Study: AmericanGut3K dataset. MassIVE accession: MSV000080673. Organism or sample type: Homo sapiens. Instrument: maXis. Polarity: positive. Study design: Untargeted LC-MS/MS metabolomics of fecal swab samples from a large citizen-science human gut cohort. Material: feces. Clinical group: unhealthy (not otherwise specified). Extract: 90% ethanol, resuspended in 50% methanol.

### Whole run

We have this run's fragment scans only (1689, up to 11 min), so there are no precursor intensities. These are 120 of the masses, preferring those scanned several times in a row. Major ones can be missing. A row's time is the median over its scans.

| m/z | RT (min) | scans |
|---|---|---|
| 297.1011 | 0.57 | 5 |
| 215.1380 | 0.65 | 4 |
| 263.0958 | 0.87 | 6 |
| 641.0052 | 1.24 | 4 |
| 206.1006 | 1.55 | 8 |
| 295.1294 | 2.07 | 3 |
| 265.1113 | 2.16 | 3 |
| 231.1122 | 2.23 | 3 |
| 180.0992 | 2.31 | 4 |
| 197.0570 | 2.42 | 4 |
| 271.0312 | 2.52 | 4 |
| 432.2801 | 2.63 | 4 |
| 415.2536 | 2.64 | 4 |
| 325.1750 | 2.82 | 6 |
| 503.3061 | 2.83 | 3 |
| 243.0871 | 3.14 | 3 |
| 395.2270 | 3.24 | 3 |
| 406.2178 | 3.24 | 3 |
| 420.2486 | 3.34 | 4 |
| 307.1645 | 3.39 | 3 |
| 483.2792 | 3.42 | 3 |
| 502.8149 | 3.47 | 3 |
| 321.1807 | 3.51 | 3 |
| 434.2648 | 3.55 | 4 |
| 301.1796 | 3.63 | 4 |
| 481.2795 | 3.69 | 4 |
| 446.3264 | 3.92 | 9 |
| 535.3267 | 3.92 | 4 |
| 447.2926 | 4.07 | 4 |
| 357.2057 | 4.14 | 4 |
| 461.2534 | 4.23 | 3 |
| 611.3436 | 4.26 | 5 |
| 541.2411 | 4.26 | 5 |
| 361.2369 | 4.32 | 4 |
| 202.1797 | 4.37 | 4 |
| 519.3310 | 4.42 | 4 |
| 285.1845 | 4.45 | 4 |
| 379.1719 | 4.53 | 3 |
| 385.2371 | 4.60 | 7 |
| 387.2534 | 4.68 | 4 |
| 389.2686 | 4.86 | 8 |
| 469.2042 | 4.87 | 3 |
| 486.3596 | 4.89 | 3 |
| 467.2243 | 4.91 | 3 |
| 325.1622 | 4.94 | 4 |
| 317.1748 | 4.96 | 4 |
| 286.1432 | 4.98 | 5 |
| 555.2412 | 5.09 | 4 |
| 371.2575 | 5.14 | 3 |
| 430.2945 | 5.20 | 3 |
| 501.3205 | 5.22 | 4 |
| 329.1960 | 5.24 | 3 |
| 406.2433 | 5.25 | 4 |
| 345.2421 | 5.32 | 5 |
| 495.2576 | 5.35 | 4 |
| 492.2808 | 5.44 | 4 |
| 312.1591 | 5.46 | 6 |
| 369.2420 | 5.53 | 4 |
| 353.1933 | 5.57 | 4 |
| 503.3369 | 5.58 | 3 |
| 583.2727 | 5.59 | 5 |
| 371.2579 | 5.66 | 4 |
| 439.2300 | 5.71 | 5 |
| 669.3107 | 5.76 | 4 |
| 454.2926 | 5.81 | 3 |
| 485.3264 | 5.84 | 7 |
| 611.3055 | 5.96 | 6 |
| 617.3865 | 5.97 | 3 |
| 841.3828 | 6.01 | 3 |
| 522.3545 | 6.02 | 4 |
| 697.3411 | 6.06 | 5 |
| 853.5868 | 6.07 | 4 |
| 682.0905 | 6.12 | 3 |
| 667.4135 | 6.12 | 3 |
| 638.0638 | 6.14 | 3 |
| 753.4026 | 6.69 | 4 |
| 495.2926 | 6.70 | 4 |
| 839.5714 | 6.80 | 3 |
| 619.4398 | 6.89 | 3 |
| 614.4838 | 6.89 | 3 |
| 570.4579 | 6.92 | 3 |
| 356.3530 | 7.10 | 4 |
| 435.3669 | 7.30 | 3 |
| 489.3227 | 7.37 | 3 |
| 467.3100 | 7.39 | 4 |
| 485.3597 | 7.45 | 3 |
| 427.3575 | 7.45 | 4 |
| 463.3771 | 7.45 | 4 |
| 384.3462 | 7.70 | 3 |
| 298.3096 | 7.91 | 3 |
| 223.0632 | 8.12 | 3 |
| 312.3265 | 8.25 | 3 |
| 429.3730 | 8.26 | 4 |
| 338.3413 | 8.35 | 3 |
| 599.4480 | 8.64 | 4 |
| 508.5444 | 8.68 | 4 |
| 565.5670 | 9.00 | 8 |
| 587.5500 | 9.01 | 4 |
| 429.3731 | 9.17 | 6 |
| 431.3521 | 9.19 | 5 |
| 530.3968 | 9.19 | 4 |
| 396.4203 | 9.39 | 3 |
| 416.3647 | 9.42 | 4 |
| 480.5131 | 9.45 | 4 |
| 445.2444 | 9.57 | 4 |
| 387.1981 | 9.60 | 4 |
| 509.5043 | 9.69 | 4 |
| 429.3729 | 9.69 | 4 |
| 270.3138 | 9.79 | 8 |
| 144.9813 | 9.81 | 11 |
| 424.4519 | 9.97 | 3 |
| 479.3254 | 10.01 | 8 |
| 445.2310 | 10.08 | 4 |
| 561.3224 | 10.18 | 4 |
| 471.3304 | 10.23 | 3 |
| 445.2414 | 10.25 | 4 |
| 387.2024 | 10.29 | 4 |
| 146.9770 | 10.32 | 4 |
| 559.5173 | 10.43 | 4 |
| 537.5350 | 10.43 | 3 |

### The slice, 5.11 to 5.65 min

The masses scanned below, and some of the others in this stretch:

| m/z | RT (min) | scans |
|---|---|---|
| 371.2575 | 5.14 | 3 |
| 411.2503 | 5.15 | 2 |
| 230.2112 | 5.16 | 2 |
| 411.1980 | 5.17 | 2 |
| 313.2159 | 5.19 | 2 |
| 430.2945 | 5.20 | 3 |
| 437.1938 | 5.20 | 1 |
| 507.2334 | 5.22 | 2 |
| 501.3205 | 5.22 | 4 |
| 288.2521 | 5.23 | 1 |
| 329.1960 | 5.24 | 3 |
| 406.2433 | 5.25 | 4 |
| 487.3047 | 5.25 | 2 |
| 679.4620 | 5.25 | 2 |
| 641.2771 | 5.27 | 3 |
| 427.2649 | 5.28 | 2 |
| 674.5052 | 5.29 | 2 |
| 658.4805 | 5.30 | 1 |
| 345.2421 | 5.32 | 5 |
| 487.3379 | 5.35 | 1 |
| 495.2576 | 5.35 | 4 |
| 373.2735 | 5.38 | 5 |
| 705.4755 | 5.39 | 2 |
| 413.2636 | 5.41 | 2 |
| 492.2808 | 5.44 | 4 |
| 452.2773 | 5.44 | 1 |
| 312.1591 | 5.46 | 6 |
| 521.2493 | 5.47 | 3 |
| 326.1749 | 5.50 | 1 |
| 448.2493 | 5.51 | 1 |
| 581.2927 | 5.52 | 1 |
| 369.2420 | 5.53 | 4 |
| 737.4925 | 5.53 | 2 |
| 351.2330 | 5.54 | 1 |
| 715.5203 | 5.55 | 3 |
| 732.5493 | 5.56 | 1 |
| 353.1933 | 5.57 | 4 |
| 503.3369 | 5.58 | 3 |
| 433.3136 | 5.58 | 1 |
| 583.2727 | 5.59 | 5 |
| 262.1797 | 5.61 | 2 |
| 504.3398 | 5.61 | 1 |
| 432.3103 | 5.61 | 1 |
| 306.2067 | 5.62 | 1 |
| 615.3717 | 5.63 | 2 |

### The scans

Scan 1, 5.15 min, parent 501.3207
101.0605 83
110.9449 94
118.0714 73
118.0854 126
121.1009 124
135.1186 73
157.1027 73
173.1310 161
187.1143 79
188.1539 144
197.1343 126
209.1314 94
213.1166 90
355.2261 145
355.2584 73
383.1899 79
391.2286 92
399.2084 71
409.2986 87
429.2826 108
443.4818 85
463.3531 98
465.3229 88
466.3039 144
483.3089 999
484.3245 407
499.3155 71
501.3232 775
The ion is C30H45O6+. Confidence 0.92.

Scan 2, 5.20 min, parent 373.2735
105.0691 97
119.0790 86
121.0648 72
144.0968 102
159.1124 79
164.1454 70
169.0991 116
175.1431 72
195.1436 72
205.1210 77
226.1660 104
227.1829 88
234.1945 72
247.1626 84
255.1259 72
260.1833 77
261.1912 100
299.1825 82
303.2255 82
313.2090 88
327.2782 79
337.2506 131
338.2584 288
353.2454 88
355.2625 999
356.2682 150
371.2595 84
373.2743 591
Fragment formulas: 355.2625 C24H35O2+, 337.2506 C24H33O+, 205.1210 C13H17O2+, 105.0691 C8H9+. The ion is C24H37O3+. Confidence 0.98. Class: Steroids and steroid derivatives.

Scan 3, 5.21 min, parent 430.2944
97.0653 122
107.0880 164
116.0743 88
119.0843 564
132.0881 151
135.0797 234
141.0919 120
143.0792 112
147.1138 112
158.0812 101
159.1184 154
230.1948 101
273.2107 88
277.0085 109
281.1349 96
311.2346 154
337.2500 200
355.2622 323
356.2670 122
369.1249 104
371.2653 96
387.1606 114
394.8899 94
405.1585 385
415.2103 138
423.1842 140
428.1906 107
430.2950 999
Neutral losses: C2H5NO2 to 355.2622. Fragments: 355.2622 C24H35O2+, 337.2500 C24H33O+, 311.2346 C22H31O+, 135.0797 C9H11O+, 119.0843 C9H11+, 97.0653 C6H9O+. Ion formula probably C26H40NO4+.

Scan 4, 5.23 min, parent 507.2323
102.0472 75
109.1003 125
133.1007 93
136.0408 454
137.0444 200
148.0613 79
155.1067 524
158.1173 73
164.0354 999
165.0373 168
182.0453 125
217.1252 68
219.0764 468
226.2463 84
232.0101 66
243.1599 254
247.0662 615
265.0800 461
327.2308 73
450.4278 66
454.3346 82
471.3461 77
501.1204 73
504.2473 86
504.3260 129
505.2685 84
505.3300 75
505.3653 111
Ion formula probably C25H35N2O9+. A better scan would help confirm this.

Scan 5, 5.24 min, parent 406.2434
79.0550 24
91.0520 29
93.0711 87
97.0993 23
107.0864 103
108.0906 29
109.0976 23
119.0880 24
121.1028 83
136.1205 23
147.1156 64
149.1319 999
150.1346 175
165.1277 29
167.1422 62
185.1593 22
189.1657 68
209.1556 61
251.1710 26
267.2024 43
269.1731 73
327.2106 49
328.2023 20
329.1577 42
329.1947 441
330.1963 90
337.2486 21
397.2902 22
Fragments: 329.1947 C17H29O6+, 269.1731 C15H25O4+, 149.1319 C11H17+, 147.1156 C11H15+. C19H36NO8+; most likely C19H32O8 as [M+NH4]+. No structure assigned. Confidence 0.96. Class: Carboxylic acids and derivatives.

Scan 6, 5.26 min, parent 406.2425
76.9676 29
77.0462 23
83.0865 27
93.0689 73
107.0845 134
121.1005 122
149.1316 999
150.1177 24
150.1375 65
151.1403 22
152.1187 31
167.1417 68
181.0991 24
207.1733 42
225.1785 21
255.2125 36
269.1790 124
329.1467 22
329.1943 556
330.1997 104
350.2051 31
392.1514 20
C19H36NO8+; most likely C19H32O8 as [M+NH4]+. No structure assigned. Confidence 0.96. Class: Carboxylic acids and derivatives.

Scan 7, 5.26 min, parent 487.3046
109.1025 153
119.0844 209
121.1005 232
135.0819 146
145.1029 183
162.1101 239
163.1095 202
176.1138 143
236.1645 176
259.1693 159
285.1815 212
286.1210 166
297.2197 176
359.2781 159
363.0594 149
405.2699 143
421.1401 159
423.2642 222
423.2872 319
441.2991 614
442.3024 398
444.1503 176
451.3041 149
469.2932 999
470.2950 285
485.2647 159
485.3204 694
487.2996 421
Neutral losses: H2O to 469.2932, CH2O2 to 441.2991, CH2O2 + H2O to 423.2872. Peaks explained: 469.2932 C29H41O5+, 441.2991 C28H41O4+. Ion formula probably C29H43O6+.

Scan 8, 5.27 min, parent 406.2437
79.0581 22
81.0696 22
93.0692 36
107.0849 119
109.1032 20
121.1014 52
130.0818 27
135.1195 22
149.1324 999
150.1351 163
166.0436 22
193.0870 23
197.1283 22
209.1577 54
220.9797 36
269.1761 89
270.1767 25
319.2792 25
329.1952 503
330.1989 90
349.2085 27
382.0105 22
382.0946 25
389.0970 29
Fragments: 329.1952 C17H29O6+, 149.1324 C11H17+, 121.1014 C9H13+, 107.0849 C8H11+. C19H36NO8+; most likely C19H32O8 as [M+NH4]+. No structure assigned. Confidence 0.96.

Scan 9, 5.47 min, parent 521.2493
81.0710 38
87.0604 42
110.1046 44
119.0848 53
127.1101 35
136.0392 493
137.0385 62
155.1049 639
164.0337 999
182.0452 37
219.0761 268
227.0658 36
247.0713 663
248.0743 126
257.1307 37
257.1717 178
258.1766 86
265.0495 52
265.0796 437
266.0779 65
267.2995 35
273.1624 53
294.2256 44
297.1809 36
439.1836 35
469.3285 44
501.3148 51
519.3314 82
Peaks explained: 247.0713 C12H11N2O4+, 164.0337 C8H6NO3+, 136.0392 C7H6NO2+. C26H37N2O9+; most likely C26H36N2O9 as [M+H]+. No structure assigned. Confidence 0.95.

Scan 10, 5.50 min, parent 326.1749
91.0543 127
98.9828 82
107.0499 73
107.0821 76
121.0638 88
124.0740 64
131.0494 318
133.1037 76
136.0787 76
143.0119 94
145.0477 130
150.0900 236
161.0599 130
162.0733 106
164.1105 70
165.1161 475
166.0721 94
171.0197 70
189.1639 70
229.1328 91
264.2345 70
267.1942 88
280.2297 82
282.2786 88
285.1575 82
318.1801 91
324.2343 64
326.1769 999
Small ions: 107.0499 C7H7O+, 91.0543 C7H7+. Formula: undetermined. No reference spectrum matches.

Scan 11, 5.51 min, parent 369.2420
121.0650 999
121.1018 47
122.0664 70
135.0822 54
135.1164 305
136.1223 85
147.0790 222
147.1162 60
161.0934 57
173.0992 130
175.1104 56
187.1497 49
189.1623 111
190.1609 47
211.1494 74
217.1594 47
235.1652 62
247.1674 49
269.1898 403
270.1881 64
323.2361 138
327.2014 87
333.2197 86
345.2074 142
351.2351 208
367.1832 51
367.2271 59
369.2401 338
Fragments: 333.2197 C24H29O+, 323.2361 C23H31O+, 269.1898 C19H25O+, 189.1623 C14H21+, 135.1164 C10H15+, 121.0650 C8H9O+. C24H33O3+; most likely C24H32O3 as [M+H]+. No structure assigned. Confidence 0.95.
Possible structures for C24H32O3 [M+H]+ (probability):
- CC(C=CC(=O)O)C1CCC2C3CCC4=CC(=O)C=CC4(C)C3CCC12C: 0.47
- something else: 0.53

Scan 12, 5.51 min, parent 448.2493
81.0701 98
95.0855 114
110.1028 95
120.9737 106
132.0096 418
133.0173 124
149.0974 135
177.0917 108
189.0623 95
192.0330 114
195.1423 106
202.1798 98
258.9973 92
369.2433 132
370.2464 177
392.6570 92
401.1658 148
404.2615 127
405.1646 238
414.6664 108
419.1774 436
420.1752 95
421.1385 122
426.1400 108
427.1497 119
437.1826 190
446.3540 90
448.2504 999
Small ions: 95.0855 C7H11+, 81.0701 C6H9+. Formula: undetermined. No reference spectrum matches.

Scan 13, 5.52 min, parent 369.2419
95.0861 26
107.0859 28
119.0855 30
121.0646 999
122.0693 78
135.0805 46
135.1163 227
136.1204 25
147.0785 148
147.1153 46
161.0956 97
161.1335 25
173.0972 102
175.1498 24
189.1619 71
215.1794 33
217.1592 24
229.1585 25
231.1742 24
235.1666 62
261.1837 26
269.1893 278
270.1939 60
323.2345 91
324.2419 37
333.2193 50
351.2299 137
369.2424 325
Assigned ions: 269.1893 C19H25O+, 121.0646 C8H9O+. The ion is C24H33O3+. Confidence 1.00.

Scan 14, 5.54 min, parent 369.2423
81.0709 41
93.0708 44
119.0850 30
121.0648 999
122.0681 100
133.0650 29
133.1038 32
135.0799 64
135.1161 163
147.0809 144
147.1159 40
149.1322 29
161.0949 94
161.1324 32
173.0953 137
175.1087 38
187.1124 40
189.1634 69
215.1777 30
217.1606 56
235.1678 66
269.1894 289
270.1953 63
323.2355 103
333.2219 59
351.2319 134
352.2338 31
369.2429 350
Assigned ions: 269.1894 C19H25O+, 147.0809 C10H11O+, 121.0648 C8H9O+. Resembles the [M+H]+ spectrum of testolactone (CC12CCC3C(CC=C4CC(=O)C=CC43C)C1CCC(=O)O2, m/z 301.1798); the precursor differs by +C5H8. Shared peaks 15, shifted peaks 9. So [M+H]+ of C24H32O3. The scaffold is a hypothesis.

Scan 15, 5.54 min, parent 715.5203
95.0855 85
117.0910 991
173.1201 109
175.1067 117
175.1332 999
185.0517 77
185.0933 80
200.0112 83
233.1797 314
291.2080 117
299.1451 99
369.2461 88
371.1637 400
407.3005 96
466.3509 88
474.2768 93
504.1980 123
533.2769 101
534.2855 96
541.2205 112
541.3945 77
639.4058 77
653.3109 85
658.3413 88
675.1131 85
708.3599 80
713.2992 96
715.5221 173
[M+H]+ of C36H74O13, probably PPG (12), CC(O)COC(C)COC(C)COC(C)COC(C)COC(C)COC(C)COC(C)COC(C)COC(C)COC(C)COC(C)CO. Confidence 0.83.
Possible structures for C36H74O13 [M+H]+ (probability):
- PPG (12), CC(O)COC(C)COC(C)COC(C)COC(C)COC(C)COC(C)COC(C)COC(C)COC(C)COC(C)COC(C)CO: 0.83
- something else: 0.17

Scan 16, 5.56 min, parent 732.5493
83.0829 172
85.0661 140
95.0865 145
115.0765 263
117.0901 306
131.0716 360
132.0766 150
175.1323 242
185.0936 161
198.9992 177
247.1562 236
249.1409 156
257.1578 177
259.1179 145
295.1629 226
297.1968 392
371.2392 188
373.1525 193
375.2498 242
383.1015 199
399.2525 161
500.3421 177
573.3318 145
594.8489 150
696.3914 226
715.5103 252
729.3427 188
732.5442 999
Appears at about the same time as scan 15, and together they fit one molecule, C36H74O13, as [M+H]+ there and [M+NH4]+ here. That would make the ion C36H78NO13+.

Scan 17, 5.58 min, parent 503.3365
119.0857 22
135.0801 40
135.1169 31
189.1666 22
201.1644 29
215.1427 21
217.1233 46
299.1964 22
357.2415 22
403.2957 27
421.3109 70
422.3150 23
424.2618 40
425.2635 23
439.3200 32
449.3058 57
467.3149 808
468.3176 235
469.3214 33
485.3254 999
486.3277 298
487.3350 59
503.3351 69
Neutral losses: H2O to 485.3254, 2 H2O to 467.3149. Fragments: 485.3254 C30H45O5+, 467.3149 C30H43O4+, 449.3058 C30H41O3+, 421.3109 C29H41O2+, 135.0801 C9H11O+. C30H47O6+; most likely C30H46O6 as [M+H]+. No structure assigned. Confidence 0.86.

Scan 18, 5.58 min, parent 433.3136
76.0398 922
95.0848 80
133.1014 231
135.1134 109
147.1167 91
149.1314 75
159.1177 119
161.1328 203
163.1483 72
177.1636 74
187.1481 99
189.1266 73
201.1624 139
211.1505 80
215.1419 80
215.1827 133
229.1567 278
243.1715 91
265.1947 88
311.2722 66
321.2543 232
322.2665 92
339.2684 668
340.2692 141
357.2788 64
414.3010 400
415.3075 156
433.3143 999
Small ions: 161.1328 C12H17+, 147.1167 C11H15+, 133.1014 C10H13+, 95.0848 C7H11+, 76.0398 C2H6NO2+. Formula: undetermined. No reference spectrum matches.

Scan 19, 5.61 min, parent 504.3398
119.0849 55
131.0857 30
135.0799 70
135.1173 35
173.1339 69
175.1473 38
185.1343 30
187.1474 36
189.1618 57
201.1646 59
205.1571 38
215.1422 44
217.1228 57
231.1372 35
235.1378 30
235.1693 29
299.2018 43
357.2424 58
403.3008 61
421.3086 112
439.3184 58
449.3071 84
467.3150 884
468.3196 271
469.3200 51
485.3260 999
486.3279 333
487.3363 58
C30H47O6+; most likely C30H46O6 as [M+H]+. No structure assigned. The selected precursor is its M+1 isotope peak. Confidence 0.80.

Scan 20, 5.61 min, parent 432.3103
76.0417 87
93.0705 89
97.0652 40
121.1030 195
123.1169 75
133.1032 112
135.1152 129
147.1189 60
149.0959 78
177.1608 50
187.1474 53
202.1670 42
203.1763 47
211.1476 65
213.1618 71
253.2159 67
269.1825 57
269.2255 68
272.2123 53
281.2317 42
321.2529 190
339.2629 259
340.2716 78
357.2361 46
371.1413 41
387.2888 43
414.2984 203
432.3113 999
Neutral losses: H2O to 414.2984, CH3NO to 387.2888. Assigned product ions: 414.2984 C26H40NO3+, 149.0959 C10H13O+, 93.0705 C7H9+. The ion is C26H42NO4+.

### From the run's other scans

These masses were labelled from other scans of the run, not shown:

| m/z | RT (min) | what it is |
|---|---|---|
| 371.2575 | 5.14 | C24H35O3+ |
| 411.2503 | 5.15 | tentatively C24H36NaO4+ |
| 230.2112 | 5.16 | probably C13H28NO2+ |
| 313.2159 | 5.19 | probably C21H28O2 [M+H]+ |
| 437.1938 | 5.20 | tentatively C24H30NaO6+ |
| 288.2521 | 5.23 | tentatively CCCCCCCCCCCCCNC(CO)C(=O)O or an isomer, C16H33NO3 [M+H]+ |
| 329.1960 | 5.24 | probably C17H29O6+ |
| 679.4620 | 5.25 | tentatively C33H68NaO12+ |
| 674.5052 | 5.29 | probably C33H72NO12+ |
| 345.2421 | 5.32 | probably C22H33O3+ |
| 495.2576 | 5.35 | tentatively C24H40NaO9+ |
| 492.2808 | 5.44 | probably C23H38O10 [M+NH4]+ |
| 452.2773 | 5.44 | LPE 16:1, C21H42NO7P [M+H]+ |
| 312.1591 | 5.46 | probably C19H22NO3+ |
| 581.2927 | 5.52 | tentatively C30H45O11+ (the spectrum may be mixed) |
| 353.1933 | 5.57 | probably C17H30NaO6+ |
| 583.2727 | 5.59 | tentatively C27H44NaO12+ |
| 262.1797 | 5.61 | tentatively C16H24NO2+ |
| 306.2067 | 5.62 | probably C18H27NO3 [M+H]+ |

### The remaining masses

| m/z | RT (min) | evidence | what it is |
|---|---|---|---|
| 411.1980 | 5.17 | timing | probably [M+Na]+ of the molecule that gives 406.2433 (C19H32O8) |
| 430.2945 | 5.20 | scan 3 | tentatively C26H40NO4+ |
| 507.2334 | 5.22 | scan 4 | tentatively C25H35N2O9+ |
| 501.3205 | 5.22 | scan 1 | C30H45O6+ |
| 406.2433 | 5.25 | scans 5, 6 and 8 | probably C19H32O8 [M+NH4]+ |
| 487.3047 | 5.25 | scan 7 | tentatively C29H43O6+ |
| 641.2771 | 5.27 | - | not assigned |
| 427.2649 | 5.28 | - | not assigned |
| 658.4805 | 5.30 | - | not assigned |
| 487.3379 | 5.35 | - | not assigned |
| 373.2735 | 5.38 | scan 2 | C24H37O3+ |
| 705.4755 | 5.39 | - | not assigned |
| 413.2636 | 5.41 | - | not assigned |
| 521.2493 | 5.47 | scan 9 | probably C26H36N2O9 [M+H]+ |
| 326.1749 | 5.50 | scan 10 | not assigned |
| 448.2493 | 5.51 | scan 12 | not assigned |
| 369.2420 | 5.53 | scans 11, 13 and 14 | probably C24H32O3 [M+H]+ |
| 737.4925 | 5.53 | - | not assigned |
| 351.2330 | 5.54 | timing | probably [M+H-H2O]+ of the molecule that gives 369.2420 (C24H32O3) |
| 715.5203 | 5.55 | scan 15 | likely PPG (12), C36H74O13 [M+H]+, usually a lab contaminant |
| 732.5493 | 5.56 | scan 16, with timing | probably [M+NH4]+ of the molecule that gives 715.5203 (likely PPG (12)), usually a lab contaminant |
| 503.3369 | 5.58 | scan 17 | probably C30H46O6 [M+H]+ |
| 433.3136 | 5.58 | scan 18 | not assigned |
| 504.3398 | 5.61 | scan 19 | perhaps an isotope peak of C30H47O6+ |
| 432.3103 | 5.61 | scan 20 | probably C26H42NO4+ |
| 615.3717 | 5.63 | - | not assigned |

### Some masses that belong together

- At 5.25 min, 2 masses probably come from one molecule, C19H32O8: 406.2433 [M+NH4]+ and 411.1980 [M+Na]+.
- At 5.53 min, 2 masses probably come from one molecule, C24H32O3: 369.2420 [M+H]+ and 351.2330 [M+H-H2O]+.
- At 5.55 min, 2 masses probably come from one molecule, likely PPG (12) (C36H74O13), usually a lab contaminant: 715.5203 [M+H]+ and 732.5493 [M+NH4]+.